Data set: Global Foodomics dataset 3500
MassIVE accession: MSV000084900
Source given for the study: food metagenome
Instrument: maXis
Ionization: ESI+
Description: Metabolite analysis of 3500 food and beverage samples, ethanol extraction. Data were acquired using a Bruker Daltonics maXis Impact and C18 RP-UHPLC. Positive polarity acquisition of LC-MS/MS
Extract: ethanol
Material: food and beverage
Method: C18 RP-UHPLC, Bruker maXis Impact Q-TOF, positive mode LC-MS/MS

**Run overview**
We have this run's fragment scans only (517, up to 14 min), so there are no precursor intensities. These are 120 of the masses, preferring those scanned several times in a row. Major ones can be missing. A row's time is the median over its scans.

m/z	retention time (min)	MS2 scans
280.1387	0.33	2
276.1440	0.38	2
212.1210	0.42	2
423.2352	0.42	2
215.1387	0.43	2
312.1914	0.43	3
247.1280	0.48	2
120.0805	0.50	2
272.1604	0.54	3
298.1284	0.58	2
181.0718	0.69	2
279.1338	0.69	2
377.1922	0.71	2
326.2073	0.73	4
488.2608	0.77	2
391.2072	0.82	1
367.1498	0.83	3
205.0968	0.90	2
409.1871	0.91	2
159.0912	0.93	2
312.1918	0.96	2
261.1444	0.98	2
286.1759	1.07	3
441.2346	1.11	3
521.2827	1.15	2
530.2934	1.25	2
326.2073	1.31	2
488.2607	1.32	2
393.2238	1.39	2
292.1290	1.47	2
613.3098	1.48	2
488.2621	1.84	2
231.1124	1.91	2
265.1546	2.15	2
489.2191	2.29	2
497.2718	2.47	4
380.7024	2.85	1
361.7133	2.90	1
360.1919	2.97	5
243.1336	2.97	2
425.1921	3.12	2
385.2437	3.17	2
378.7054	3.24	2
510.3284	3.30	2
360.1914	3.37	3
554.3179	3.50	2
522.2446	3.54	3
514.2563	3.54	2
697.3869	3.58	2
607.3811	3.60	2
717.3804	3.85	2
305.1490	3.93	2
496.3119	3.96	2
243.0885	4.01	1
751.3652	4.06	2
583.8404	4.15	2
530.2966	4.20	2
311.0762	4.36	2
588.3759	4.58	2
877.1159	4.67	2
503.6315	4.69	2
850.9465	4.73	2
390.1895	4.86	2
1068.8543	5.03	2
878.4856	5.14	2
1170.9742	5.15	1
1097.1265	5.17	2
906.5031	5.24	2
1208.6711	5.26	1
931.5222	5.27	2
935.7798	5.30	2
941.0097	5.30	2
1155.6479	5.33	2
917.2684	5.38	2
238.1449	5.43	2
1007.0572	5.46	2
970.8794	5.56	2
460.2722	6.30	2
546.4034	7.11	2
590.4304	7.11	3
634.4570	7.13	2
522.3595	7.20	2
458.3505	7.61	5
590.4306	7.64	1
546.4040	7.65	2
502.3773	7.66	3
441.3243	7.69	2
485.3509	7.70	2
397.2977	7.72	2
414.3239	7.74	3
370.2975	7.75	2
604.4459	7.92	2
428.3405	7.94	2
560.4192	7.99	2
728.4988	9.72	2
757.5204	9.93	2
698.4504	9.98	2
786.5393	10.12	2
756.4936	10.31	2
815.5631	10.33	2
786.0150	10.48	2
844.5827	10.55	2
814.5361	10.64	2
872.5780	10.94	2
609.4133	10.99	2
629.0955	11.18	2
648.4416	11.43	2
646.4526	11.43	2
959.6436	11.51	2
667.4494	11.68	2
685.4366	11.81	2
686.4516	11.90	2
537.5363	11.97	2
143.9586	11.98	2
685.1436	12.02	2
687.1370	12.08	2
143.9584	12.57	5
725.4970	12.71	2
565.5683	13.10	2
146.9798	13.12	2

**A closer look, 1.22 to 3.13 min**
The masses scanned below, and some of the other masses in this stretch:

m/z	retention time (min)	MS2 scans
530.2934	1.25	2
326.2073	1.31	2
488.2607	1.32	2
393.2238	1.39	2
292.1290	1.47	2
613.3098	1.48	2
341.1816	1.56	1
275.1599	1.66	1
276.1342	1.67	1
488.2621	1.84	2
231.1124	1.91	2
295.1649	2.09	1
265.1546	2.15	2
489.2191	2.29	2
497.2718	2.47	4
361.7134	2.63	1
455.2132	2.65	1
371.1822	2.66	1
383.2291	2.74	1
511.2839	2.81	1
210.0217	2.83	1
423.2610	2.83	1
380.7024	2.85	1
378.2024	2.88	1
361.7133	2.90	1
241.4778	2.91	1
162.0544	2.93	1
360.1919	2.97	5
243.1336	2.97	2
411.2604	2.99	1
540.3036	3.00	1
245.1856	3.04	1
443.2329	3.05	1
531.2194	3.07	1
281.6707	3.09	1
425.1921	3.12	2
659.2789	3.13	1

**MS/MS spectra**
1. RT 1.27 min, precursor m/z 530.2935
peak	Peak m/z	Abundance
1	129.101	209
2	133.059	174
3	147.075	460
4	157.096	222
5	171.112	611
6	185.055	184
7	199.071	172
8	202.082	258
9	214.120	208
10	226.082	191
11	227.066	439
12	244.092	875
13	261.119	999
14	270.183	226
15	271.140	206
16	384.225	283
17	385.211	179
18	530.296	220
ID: Tentatively CCC(C)C(N)C(=O)NCC(=O)NC(C(=O)NC(CC(N)=O)C(=O)NC(CCC(N)=O)C(=O)O)C(C)C or a related isomer (C22H39N7O8, [M+H]+). Likely class: Polypeptides.
Chance of each structure for C22H39N7O8 [M+H]+: CCC(C)C(N)C(=O)NCC(=O)NC(C(=O)NC(CC(N)=O)C(=O)NC(CCC(N)=O)C(=O)O)C(C)C (14%); CC(C)CC(N)C(=O)NCC(=O)NC(C(=O)NC(CC(N)=O)C(=O)NC(CCC(N)=O)C(=O)O)C(C)C (in silico) (3%); something else (83%)
Peak assignments: m/z 530.296 precursor; m/z 384.225 C17H30N5O5+; m/z 261.119 C9H17N4O5+; m/z 185.055 C7H9N2O4+; m/z 171.112 C8H15N2O2+; m/z 147.075 C5H11N2O3+; m/z 129.101 C6H13N2O+

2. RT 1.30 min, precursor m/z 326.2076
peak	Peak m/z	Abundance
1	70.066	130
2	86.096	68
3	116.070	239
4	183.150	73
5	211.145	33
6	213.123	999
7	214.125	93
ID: Tentatively Ile-Pro-Pro, CCC(C)C(N)C(=O)N1CCCC1C(=O)N1CCCC1C(=O)O or a related isomer (C16H27N3O4, [M+H]+). Likely class: Polypeptides.
Chance of each structure for C16H27N3O4 [M+H]+: Ile-Pro-Pro, CCC(C)C(N)C(=O)N1CCCC1C(=O)N1CCCC1C(=O)O (34%); Leu-Pro-Pro, CC(C)CC(N)C(=O)N1CCCC1C(=O)N1CCCC1C(=O)O (30%); something else (36%)
Peak assignments: m/z 213.123 C10H17N2O3+; m/z 183.150 C10H19N2O+; m/z 116.070 C5H10NO2+; m/z 86.096 C5H12N+; m/z 70.066 C4H8N+

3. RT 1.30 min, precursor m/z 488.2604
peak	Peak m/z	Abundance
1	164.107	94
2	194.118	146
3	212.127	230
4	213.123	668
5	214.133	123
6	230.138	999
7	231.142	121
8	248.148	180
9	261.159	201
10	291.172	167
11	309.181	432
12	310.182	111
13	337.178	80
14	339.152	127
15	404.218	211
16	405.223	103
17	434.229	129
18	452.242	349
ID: Ion C22H38N3O9+, likely [M+H]+ of C22H37N3O9; structure open.
Chance of each structure for C22H37N3O9 [M+H]+: CC(C)CC(NCC(=O)C(O)C(O)C(O)CO)C(=O)N1CCCC1C(=O)N1CCCC1C(=O)O (in silico) (10%); CCC(C)C(NCC(=O)C(O)C(O)C(O)CO)C(=O)N1CCCC1C(=O)N1CCCC1C(=O)O (in silico) (6%); something else (84%)
Peak assignments: m/z 452.242 C22H34N3O7+ (2 H2O lost); m/z 434.229 C22H32N3O6+ (3 H2O lost); m/z 404.218 C21H30N3O5+; m/z 309.181 C16H25N2O4+; m/z 261.159 C15H21N2O2+; m/z 248.148 C11H22NO5+; m/z 230.138 C11H20NO4+; m/z 214.133 C13H16N3+; m/z 213.123 C10H17N2O3+; m/z 212.127 C11H18NO3+; m/z 194.118 C11H16NO2+; m/z 164.107 C10H14NO+

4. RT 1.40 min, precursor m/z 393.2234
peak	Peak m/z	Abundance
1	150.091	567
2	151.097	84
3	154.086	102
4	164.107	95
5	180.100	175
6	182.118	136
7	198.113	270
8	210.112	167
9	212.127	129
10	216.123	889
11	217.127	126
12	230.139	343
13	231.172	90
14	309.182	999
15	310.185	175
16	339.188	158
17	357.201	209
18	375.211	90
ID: Ion C17H33N2O8+, likely [M+H]+ of C17H32N2O8; structure open. Likely class: Carboxylic acids and derivatives.
Peak assignments: m/z 375.211 C17H31N2O7+ (H2O lost); m/z 357.201 C17H29N2O6+ (2 H2O lost); m/z 309.182 C16H25N2O4+; m/z 230.139 C11H20NO4+; m/z 216.123 C10H18NO4+; m/z 212.127 C11H18NO3+; m/z 210.112 C11H16NO3+; m/z 198.113 C10H16NO3+; m/z 182.118 C10H16NO2+; m/z 164.107 C10H14NO+; m/z 154.086 C8H12NO2+; m/z 150.091 C9H12NO+

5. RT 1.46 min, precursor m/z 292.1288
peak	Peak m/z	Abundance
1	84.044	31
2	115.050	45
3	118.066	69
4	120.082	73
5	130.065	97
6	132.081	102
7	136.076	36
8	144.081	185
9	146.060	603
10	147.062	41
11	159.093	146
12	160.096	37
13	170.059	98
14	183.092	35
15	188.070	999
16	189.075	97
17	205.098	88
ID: Tentatively NC(CO)C(=O)NC(Cc1c[nH]c2ccccc12)C(=O)O or a related isomer (C14H17N3O4, [M+H]+). Likely class: Carboxylic acids and derivatives.
Peak assignments: m/z 205.098 C11H13N2O2+ (C3H5NO2 lost); m/z 188.070 C11H10NO2+; m/z 170.059 C11H8NO+; m/z 146.060 C9H8NO+; m/z 144.081 C10H10N+; m/z 132.081 C9H10N+; m/z 130.065 C9H8N+; m/z 120.082 C8H10N+; m/z 118.066 C8H8N+; m/z 115.050 C4H7N2O2+

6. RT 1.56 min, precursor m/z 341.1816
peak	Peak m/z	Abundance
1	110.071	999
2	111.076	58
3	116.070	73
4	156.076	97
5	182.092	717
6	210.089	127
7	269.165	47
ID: Ion C15H25N4O5+, likely [M+H]+ of C15H24N4O5; structure open.
Chance of each structure for C15H24N4O5 [M+H]+: CC(C)CC(NC(=O)C(Cc1cnc[nH]1)NC(=O)C(C)O)C(=O)O (in silico) (9%); CCC(C)C(NC(=O)C(Cc1cnc[nH]1)NC(=O)C(C)O)C(=O)O (in silico) (3%); something else (88%)
Peak assignments: m/z 182.092 C8H12N3O2+; m/z 156.076 C6H10N3O2+; m/z 116.070 C5H10NO2+; m/z 110.071 C5H8N3+

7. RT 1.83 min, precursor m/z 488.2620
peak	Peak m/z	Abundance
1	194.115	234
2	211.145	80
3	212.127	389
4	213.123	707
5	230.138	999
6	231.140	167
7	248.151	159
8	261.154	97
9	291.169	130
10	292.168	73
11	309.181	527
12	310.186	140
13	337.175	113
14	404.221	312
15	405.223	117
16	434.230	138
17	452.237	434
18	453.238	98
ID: Ion C22H38N3O9+, likely [M+H]+ of C22H37N3O9; structure open.
Chance of each structure for C22H37N3O9 [M+H]+: CC(C)CC(NCC(=O)C(O)C(O)C(O)CO)C(=O)N1CCCC1C(=O)N1CCCC1C(=O)O (in silico) (10%); CCC(C)C(NCC(=O)C(O)C(O)C(O)CO)C(=O)N1CCCC1C(=O)N1CCCC1C(=O)O (in silico) (6%); something else (84%)
Peak assignments: m/z 452.237 C22H34N3O7+ (2 H2O lost); m/z 434.230 C22H32N3O6+ (3 H2O lost); m/z 404.221 C21H30N3O5+; m/z 337.175 C17H25N2O5+; m/z 309.181 C16H25N2O4+; m/z 292.168 C20H22NO+; m/z 291.169 C16H23N2O3+; m/z 230.138 C11H20NO4+; m/z 213.123 C10H17N2O3+; m/z 212.127 C11H18NO3+; m/z 211.145 C11H19N2O2+

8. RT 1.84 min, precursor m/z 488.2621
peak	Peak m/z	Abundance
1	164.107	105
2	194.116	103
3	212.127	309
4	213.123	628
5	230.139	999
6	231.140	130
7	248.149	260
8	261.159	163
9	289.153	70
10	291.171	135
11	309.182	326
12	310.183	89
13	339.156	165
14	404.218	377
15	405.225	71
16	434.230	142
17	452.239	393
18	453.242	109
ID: Ion C22H38N3O9+, likely [M+H]+ of C22H37N3O9; structure open.
Chance of each structure for C22H37N3O9 [M+H]+: CC(C)CC(NCC(=O)C(O)C(O)C(O)CO)C(=O)N1CCCC1C(=O)N1CCCC1C(=O)O (in silico) (10%); CCC(C)C(NCC(=O)C(O)C(O)C(O)CO)C(=O)N1CCCC1C(=O)N1CCCC1C(=O)O (in silico) (6%); something else (84%)
Peak assignments: m/z 452.239 C22H34N3O7+ (2 H2O lost); m/z 434.230 C22H32N3O6+ (3 H2O lost); m/z 404.218 C21H30N3O5+; m/z 261.159 C15H21N2O2+; m/z 248.149 C11H22NO5+; m/z 230.139 C11H20NO4+; m/z 213.123 C10H17N2O3+; m/z 212.127 C11H18NO3+; m/z 194.116 C11H16NO2+; m/z 164.107 C10H14NO+

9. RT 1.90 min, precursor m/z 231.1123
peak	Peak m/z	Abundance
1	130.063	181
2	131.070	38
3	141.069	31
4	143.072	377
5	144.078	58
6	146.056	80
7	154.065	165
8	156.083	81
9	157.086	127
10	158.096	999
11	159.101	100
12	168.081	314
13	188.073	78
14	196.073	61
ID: [M+H]+ of Tetrahydroharman-3-carboxylic acid (C13H14N2O2); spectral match. c12ccccc1c1c([nH]2)C(C)NC(C(=O)O)C1. Class: Alkaloids and derivatives > Harmala alkaloids.
Peak assignments: m/z 168.081 C12H10N+ (CH5NO2 lost); m/z 158.096 C11H12N+ (C2H3NO2 lost); m/z 154.065 C11H8N+ (C2H7NO2 lost)

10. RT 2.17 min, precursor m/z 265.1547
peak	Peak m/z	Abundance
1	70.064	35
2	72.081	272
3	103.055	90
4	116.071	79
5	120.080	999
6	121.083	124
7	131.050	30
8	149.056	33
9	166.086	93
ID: Ion C14H21N2O3+, likely [M+H]+ of C14H20N2O3; structure open. Likely class: Carboxylic acids and derivatives.
Chance of each structure for C14H20N2O3 [M+H]+: Valylphenylalanine, CC(C)C(N)C(=O)NC(Cc1ccccc1)C(=O)O (10%); something else (90%)
Peak assignments: m/z 166.086 C9H12NO2+ (C5H9NO lost); m/z 120.080 C8H10N+; m/z 116.071 C5H10NO2+; m/z 103.055 C8H7+; m/z 72.081 C4H10N+

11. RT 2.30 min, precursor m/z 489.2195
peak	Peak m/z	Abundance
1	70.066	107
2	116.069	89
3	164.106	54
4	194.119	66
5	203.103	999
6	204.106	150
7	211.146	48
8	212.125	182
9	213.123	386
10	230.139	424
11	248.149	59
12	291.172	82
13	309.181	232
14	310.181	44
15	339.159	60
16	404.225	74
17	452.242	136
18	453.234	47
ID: Ranked ion formulas (unconfirmed): C23H34N2NaO8+, score 0.19. Fragments with one fitting formula: 116.069 C5H10NO2+, 70.066 C4H8N+.

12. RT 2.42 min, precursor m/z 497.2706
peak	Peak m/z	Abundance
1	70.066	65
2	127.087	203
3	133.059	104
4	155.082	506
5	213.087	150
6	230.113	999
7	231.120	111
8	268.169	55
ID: Tentatively CCC(C)C(NC(=O)C1CCCN1C(=O)CN)C(=O)N1CCCC1C(=O)NC(CC(N)=O)C(=O)O or a related isomer (C22H36N6O7, [M+H]+). Likely class: Polypeptides.
Peak assignments: m/z 268.169 C18H22NO+; m/z 231.120 C7H15N6O3+; m/z 230.113 C9H16N3O4+; m/z 155.082 C7H11N2O2+; m/z 127.087 C6H11N2O+; m/z 70.066 C4H8N+

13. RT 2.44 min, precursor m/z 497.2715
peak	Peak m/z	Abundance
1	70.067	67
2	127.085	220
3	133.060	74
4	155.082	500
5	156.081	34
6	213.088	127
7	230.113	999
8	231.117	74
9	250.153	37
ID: Tentatively CCC(C)C(NC(=O)C1CCCN1C(=O)CN)C(=O)N1CCCC1C(=O)NC(CC(N)=O)C(=O)O or a related isomer (C22H36N6O7, [M+H]+). Likely class: Polypeptides.
Peak assignments: m/z 230.113 C9H16N3O4+; m/z 155.082 C7H11N2O2+; m/z 133.060 C4H9N2O3+

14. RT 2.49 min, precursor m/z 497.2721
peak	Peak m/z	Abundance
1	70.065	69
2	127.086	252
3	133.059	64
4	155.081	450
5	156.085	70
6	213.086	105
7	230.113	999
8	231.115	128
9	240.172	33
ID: Tentatively CCC(C)C(NC(=O)C1CCCN1C(=O)CN)C(=O)N1CCCC1C(=O)NC(CC(N)=O)C(=O)O or a related isomer (C22H36N6O7, [M+H]+). Likely class: Polypeptides.
Peak assignments: m/z 230.113 C9H16N3O4+; m/z 155.081 C7H11N2O2+; m/z 127.086 C6H11N2O+; m/z 70.065 C4H8N+

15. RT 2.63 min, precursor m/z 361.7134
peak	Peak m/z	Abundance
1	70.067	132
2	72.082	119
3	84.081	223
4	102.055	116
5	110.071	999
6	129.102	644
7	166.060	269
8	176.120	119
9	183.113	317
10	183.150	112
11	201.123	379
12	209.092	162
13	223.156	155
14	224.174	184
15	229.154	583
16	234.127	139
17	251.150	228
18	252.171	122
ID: Fragments with one fitting formula: 102.055 C4H8NO2+, 84.081 C5H10N+.

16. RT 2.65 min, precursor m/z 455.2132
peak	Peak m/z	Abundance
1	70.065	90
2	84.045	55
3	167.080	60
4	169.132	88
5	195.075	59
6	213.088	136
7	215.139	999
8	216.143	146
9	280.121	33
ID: Ion C20H31N4O8+, likely [M+H]+ of C20H30N4O8; structure open. Likely class: Polypeptides.
Chance of each structure for C20H30N4O8 [M+H]+: CC(C)C(NC(=O)C1CCCN1C(=O)C(CCC(=O)O)NC(=O)C1CCC(=O)N1)C(=O)O (in silico) (22%); something else (78%)
Peak assignments: m/z 215.139 C10H19N2O3+; m/z 213.088 C9H13N2O4+; m/z 195.075 C9H11N2O3+; m/z 169.132 C9H17N2O+; m/z 167.080 C8H11N2O2+; m/z 84.045 C4H6NO+; m/z 70.065 C4H8N+

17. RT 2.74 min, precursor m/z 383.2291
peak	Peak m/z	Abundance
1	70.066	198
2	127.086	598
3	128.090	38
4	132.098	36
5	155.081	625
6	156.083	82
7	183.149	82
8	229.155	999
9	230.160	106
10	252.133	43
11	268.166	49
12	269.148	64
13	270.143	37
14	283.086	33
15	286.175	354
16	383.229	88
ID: Ion C18H31N4O5+, likely [M+H]+ of C18H30N4O5; structure open. Likely class: Polypeptides.
Chance of each structure for C18H30N4O5 [M+H]+: CCC(C)C(NC(=O)C1CCCN1C(=O)CNC(=O)C1CCCN1)C(=O)O (in silico) (13%); CC(C)CC(NC(=O)C1CCCN1C(=O)CNC(=O)C1CCCN1)C(=O)O (in silico) (5%); something else (82%)
Peak assignments: m/z 383.229 precursor; m/z 286.175 C13H24N3O4+ (C5H7NO lost); m/z 269.148 C13H21N2O4+; m/z 268.166 C13H22N3O3+; m/z 252.133 C12H18N3O3+; m/z 229.155 C11H21N2O3+; m/z 183.149 C10H19N2O+; m/z 155.081 C7H11N2O2+; m/z 127.086 C6H11N2O+; m/z 70.066 C4H8N+

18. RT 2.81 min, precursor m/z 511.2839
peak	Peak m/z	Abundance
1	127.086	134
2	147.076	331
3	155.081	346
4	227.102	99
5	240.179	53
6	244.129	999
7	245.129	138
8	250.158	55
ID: The ion is C23H39N6O7+. Likely class: Polypeptides.
Peak assignments: m/z 250.158 C18H20N+; m/z 244.129 C10H18N3O4+; m/z 155.081 C7H11N2O2+; m/z 147.076 C5H11N2O3+; m/z 127.086 C6H11N2O+

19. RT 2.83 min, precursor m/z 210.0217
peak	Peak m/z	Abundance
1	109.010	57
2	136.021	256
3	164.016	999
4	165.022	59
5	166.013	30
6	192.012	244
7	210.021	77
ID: Ion C9H8NO3S+, likely [M+H]+ of C9H7NO3S; structure open.
Chance of each structure for C9H7NO3S [M+H]+: 2-(2-oxo-1,3-benzothiazol-3-yl)acetic acid, O=C(O)Cn1c(=O)sc2ccccc21 (17%); 2-(2-thiophen-2-yl-1,3-oxazol-4-yl)acetic acid, O=C(O)Cc1coc(-c2cccs2)n1 (9%); something else (74%)
Peak assignments: m/z 210.021 precursor; m/z 192.012 C9H6NO2S+ (H2O lost); m/z 164.016 C8H6NOS+ (CH2O2 lost); m/z 136.021 C7H6NS+ (C2H2O3 lost); m/z 109.010 C6H5S+

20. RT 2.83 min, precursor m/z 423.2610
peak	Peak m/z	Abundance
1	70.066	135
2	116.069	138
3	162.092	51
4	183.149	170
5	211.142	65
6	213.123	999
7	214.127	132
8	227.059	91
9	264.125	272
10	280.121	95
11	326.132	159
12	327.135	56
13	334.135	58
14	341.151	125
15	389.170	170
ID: Ion C21H35N4O5+, likely [M+H]+ of C21H34N4O5; structure open. Likely class: Polypeptides.
Chance of each structure for C21H34N4O5 [M+H]+: CCC(C)C(NC(=O)C1CCCN1)C(=O)N1CCCC1C(=O)N1CCCC1C(=O)O (in silico) (8%); CC(C)CC(NC(=O)C1CCCN1)C(=O)N1CCCC1C(=O)N1CCCC1C(=O)O (in silico) (4%); something else (88%)
Peak assignments: m/z 264.125 C14H18NO4+; m/z 213.123 C10H17N2O3+; m/z 211.142 C11H19N2O2+; m/z 183.149 C10H19N2O+; m/z 162.092 C10H12NO+; m/z 70.066 C4H8N+

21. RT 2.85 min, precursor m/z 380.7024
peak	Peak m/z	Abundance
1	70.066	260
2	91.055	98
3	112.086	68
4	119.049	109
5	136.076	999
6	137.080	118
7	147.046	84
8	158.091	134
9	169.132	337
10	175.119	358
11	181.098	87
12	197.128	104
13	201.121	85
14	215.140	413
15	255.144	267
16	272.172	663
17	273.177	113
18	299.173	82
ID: Fragments with one fitting formula: 91.055 C7H7+, 70.066 C4H8N+.

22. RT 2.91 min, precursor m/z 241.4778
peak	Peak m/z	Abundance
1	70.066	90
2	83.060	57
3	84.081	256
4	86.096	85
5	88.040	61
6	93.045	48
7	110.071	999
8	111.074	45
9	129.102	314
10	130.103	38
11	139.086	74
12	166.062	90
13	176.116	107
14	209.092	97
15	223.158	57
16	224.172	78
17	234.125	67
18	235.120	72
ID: Unassigned.

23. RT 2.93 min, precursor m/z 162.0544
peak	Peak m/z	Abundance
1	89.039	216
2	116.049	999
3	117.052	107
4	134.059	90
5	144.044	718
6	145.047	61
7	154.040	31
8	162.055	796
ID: Ion C9H8NO2+, likely [M+H]+ of C9H7NO2; structure open.
Chance of each structure for C9H7NO2 [M+H]+: 2,4-Quinolinediol, Oc1cc(O)c2ccccc2n1 (13%); 2,8-Quinolinediol, O=c1ccc2cccc(O)c2[nH]1 (6%); quinoline-2,6-diol, Oc1ccc2nc(O)ccc2c1 (4%); 7-hydroxy-1H-quinolin-2-one, O=c1ccc2ccc(O)cc2[nH]1 (4%); something else (73%)
Peak assignments: m/z 162.055 precursor; m/z 144.044 C9H6NO+ (H2O lost); m/z 134.059 C8H8NO+ (CO lost); m/z 116.049 C8H6N+ (CH2O2 lost); m/z 89.039 C7H5+ (C2H3NO2 lost)

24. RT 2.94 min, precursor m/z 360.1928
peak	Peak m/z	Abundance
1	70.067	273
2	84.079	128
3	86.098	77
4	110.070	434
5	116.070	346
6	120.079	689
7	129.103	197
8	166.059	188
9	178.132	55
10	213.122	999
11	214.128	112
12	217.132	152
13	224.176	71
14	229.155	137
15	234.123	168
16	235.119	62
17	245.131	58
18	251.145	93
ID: [M+H]+ of C19H25N3O4; probably Phe-Pro-Pro, NC(Cc1ccccc1)C(=O)N1CCCC1C(=O)N1CCCC1C(=O)O or a near isomer. Likely class: Polypeptides.
Peak assignments: m/z 234.123 C12H16N3O2+; m/z 229.155 C11H21N2O3+; m/z 224.176 C12H22N3O+; m/z 217.132 C13H17N2O+; m/z 213.122 C10H17N2O3+; m/z 178.132 C10H16N3+; m/z 166.059 C7H8N3O2+; m/z 129.103 C6H13N2O+; m/z 120.079 C8H10N+; m/z 116.070 C5H10NO2+; m/z 86.098 C5H12N+; m/z 84.079 C5H10N+

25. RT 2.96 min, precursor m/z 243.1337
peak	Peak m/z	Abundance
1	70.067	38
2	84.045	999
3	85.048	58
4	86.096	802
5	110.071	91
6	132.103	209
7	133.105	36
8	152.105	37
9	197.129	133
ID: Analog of Pyroglutamylvaline (CC(C)C(NC(=O)C1CCC(=O)N1)C(=O)O); mass difference +14.0157, +CH2. 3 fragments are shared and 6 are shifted. Formula C11H18N2O4, [M+H]+. Reads as one more CH2 (methylated form or homolog). Treat the relationship as a lead only.
Peak assignments: m/z 197.129 C10H17N2O2+ (CH2O2 lost); m/z 132.103 C6H14NO2+; m/z 86.096 C5H12N+; m/z 84.045 C4H6NO+

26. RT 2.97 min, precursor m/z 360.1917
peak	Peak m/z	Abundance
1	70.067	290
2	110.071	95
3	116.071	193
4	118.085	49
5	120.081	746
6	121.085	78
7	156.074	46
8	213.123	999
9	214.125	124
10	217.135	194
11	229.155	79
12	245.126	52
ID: [M+H]+ of C19H25N3O4; probably Phe-Pro-Pro, NC(Cc1ccccc1)C(=O)N1CCCC1C(=O)N1CCCC1C(=O)O or a near isomer. Likely class: Polypeptides.
Peak assignments: m/z 229.155 C11H21N2O3+; m/z 217.135 C13H17N2O+; m/z 213.123 C10H17N2O3+; m/z 120.081 C8H10N+; m/z 118.085 C5H12NO2+; m/z 116.071 C5H10NO2+; m/z 110.071 C5H8N3+

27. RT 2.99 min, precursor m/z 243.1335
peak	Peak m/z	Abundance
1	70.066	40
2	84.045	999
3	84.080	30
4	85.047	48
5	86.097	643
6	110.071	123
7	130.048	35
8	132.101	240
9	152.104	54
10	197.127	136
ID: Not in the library, but it fragments like Pyroglutamylvaline (CC(C)C(NC(=O)C1CCC(=O)N1)C(=O)O) offset by +14.0157 = +CH2. 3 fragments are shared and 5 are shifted. So [M+H]+ of C11H18N2O4. Likely change: one more CH2 (methylated form or homolog). The formula is firmer than the structure.
Peak assignments: m/z 197.127 C10H17N2O2+ (CH2O2 lost); m/z 132.101 C6H14NO2+; m/z 86.097 C5H12N+; m/z 84.080 C5H10N+; m/z 84.045 C4H6NO+; m/z 70.066 C4H8N+

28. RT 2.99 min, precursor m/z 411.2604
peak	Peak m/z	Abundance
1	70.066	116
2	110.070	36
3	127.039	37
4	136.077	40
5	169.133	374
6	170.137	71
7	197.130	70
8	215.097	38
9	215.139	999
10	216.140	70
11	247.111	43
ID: Ion C20H35N4O5+, likely [M+H]+ of C20H34N4O5; structure open.
Chance of each structure for C20H34N4O5 [M+H]+: CC(C)C(NC(=O)C1CCCN1C(=O)C(NC(=O)C1CCCN1)C(C)C)C(=O)O (in silico) (17%); CC(C)C(NC(=O)C1CCCN1)C(=O)OC(=O)C(NC(=O)C1CCCN1)C(C)C (4%); something else (79%)
Peak assignments: m/z 215.139 C10H19N2O3+; m/z 197.130 C10H17N2O2+; m/z 169.133 C9H17N2O+; m/z 136.077 C8H10NO+; m/z 70.066 C4H8N+

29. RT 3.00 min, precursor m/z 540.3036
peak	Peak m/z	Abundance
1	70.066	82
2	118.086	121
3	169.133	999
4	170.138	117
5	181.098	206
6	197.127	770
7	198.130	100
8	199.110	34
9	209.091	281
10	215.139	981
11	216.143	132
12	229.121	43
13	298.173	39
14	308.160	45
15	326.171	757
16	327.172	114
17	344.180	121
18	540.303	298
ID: Ion C25H42N5O8+, likely [M+H]+ of C25H41N5O8; structure open.
Chance of each structure for C25H41N5O8 [M+H]+: CC(C)C(NC(=O)C1CCCN1C(=O)C(CCC(=O)O)NC(=O)C(NC(=O)C1CCCN1)C(C)C)C(=O)O (in silico) (10%); something else (90%)
Peak assignments: m/z 540.303 precursor; m/z 344.180 C15H26N3O6+; m/z 326.171 C15H24N3O5+; m/z 308.160 C15H22N3O4+; m/z 215.139 C10H19N2O3+; m/z 209.091 C10H13N2O3+; m/z 197.127 C10H17N2O2+; m/z 181.098 C9H13N2O2+; m/z 169.133 C9H17N2O+; m/z 118.086 C5H12NO2+; m/z 70.066 C4H8N+

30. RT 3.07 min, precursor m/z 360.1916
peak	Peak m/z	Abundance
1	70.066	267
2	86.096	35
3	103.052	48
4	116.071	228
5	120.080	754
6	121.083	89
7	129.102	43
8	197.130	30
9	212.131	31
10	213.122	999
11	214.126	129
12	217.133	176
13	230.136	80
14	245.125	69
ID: [M+H]+ of C19H25N3O4; probably Phe-Pro-Pro, NC(Cc1ccccc1)C(=O)N1CCCC1C(=O)N1CCCC1C(=O)O or a near isomer. Likely class: Polypeptides.
Peak assignments: m/z 217.133 C13H17N2O+; m/z 213.122 C10H17N2O3+; m/z 129.102 C6H13N2O+; m/z 120.080 C8H10N+; m/z 116.071 C5H10NO2+; m/z 70.066 C4H8N+

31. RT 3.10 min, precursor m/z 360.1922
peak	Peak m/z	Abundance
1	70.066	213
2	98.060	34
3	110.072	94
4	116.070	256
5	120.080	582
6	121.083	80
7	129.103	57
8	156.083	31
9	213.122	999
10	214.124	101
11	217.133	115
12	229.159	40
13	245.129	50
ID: [M+H]+ of C19H25N3O4; probably Phe-Pro-Pro, NC(Cc1ccccc1)C(=O)N1CCCC1C(=O)N1CCCC1C(=O)O or a near isomer. Likely class: Polypeptides.
Peak assignments: m/z 245.129 C14H17N2O2+; m/z 229.159 C16H21O+; m/z 217.133 C13H17N2O+; m/z 213.122 C10H17N2O3+; m/z 129.103 C6H13N2O+; m/z 120.080 C8H10N+; m/z 116.070 C5H10NO2+; m/z 110.072 C5H8N3+; m/z 70.066 C4H8N+

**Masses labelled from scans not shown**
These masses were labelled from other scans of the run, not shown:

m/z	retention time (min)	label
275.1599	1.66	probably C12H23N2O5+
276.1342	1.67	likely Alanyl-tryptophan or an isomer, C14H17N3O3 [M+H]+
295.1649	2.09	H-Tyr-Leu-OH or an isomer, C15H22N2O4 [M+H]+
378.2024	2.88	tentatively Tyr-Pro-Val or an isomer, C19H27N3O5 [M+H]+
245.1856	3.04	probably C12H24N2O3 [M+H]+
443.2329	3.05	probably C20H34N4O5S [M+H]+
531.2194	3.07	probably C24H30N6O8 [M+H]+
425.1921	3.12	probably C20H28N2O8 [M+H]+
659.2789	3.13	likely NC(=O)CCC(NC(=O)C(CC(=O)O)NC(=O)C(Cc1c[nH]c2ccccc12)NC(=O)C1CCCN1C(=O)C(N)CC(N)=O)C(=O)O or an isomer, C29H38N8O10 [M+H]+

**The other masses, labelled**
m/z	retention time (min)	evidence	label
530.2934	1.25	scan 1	tentatively CCC(C)C(N)C(=O)NCC(=O)NC(C(=O)NC(CC(N)=O)C(=O)NC(CCC(N)=O)C(=O)O)C(C)C or an isomer, C22H39N7O8 [M+H]+
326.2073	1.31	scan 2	tentatively Ile-Pro-Pro or an isomer, C16H27N3O4 [M+H]+
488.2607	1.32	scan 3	probably C22H37N3O9 [M+H]+
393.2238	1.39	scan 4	probably C17H32N2O8 [M+H]+
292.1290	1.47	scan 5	tentatively NC(CO)C(=O)NC(Cc1c[nH]c2ccccc12)C(=O)O or an isomer, C14H17N3O4 [M+H]+
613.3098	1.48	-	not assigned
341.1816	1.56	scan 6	probably C15H24N4O5 [M+H]+
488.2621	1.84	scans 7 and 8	probably C22H37N3O9 [M+H]+
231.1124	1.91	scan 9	putatively Tetrahydroharman-3-carboxylic acid, C13H14N2O2 [M+H]+
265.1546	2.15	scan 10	probably C14H20N2O3 [M+H]+
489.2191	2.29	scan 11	not assigned
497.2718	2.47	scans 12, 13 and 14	tentatively CCC(C)C(NC(=O)C1CCCN1C(=O)CN)C(=O)N1CCCC1C(=O)NC(CC(N)=O)C(=O)O or an isomer, C22H36N6O7 [M+H]+
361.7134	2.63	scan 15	not assigned
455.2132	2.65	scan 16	probably C20H30N4O8 [M+H]+
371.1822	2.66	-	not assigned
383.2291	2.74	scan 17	probably C18H30N4O5 [M+H]+
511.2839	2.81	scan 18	C23H39N6O7+
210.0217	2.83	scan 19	probably C9H7NO3S [M+H]+
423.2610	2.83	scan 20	probably C21H34N4O5 [M+H]+
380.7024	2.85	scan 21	not assigned
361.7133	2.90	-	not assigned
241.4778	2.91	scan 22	not assigned
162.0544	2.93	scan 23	probably C9H7NO2 [M+H]+
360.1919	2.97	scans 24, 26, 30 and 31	likely Phe-Pro-Pro or an isomer, C19H25N3O4 [M+H]+
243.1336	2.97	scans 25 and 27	probably C11H18N2O4 [M+H]+
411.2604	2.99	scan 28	probably C20H34N4O5 [M+H]+
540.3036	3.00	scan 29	probably C25H41N5O8 [M+H]+
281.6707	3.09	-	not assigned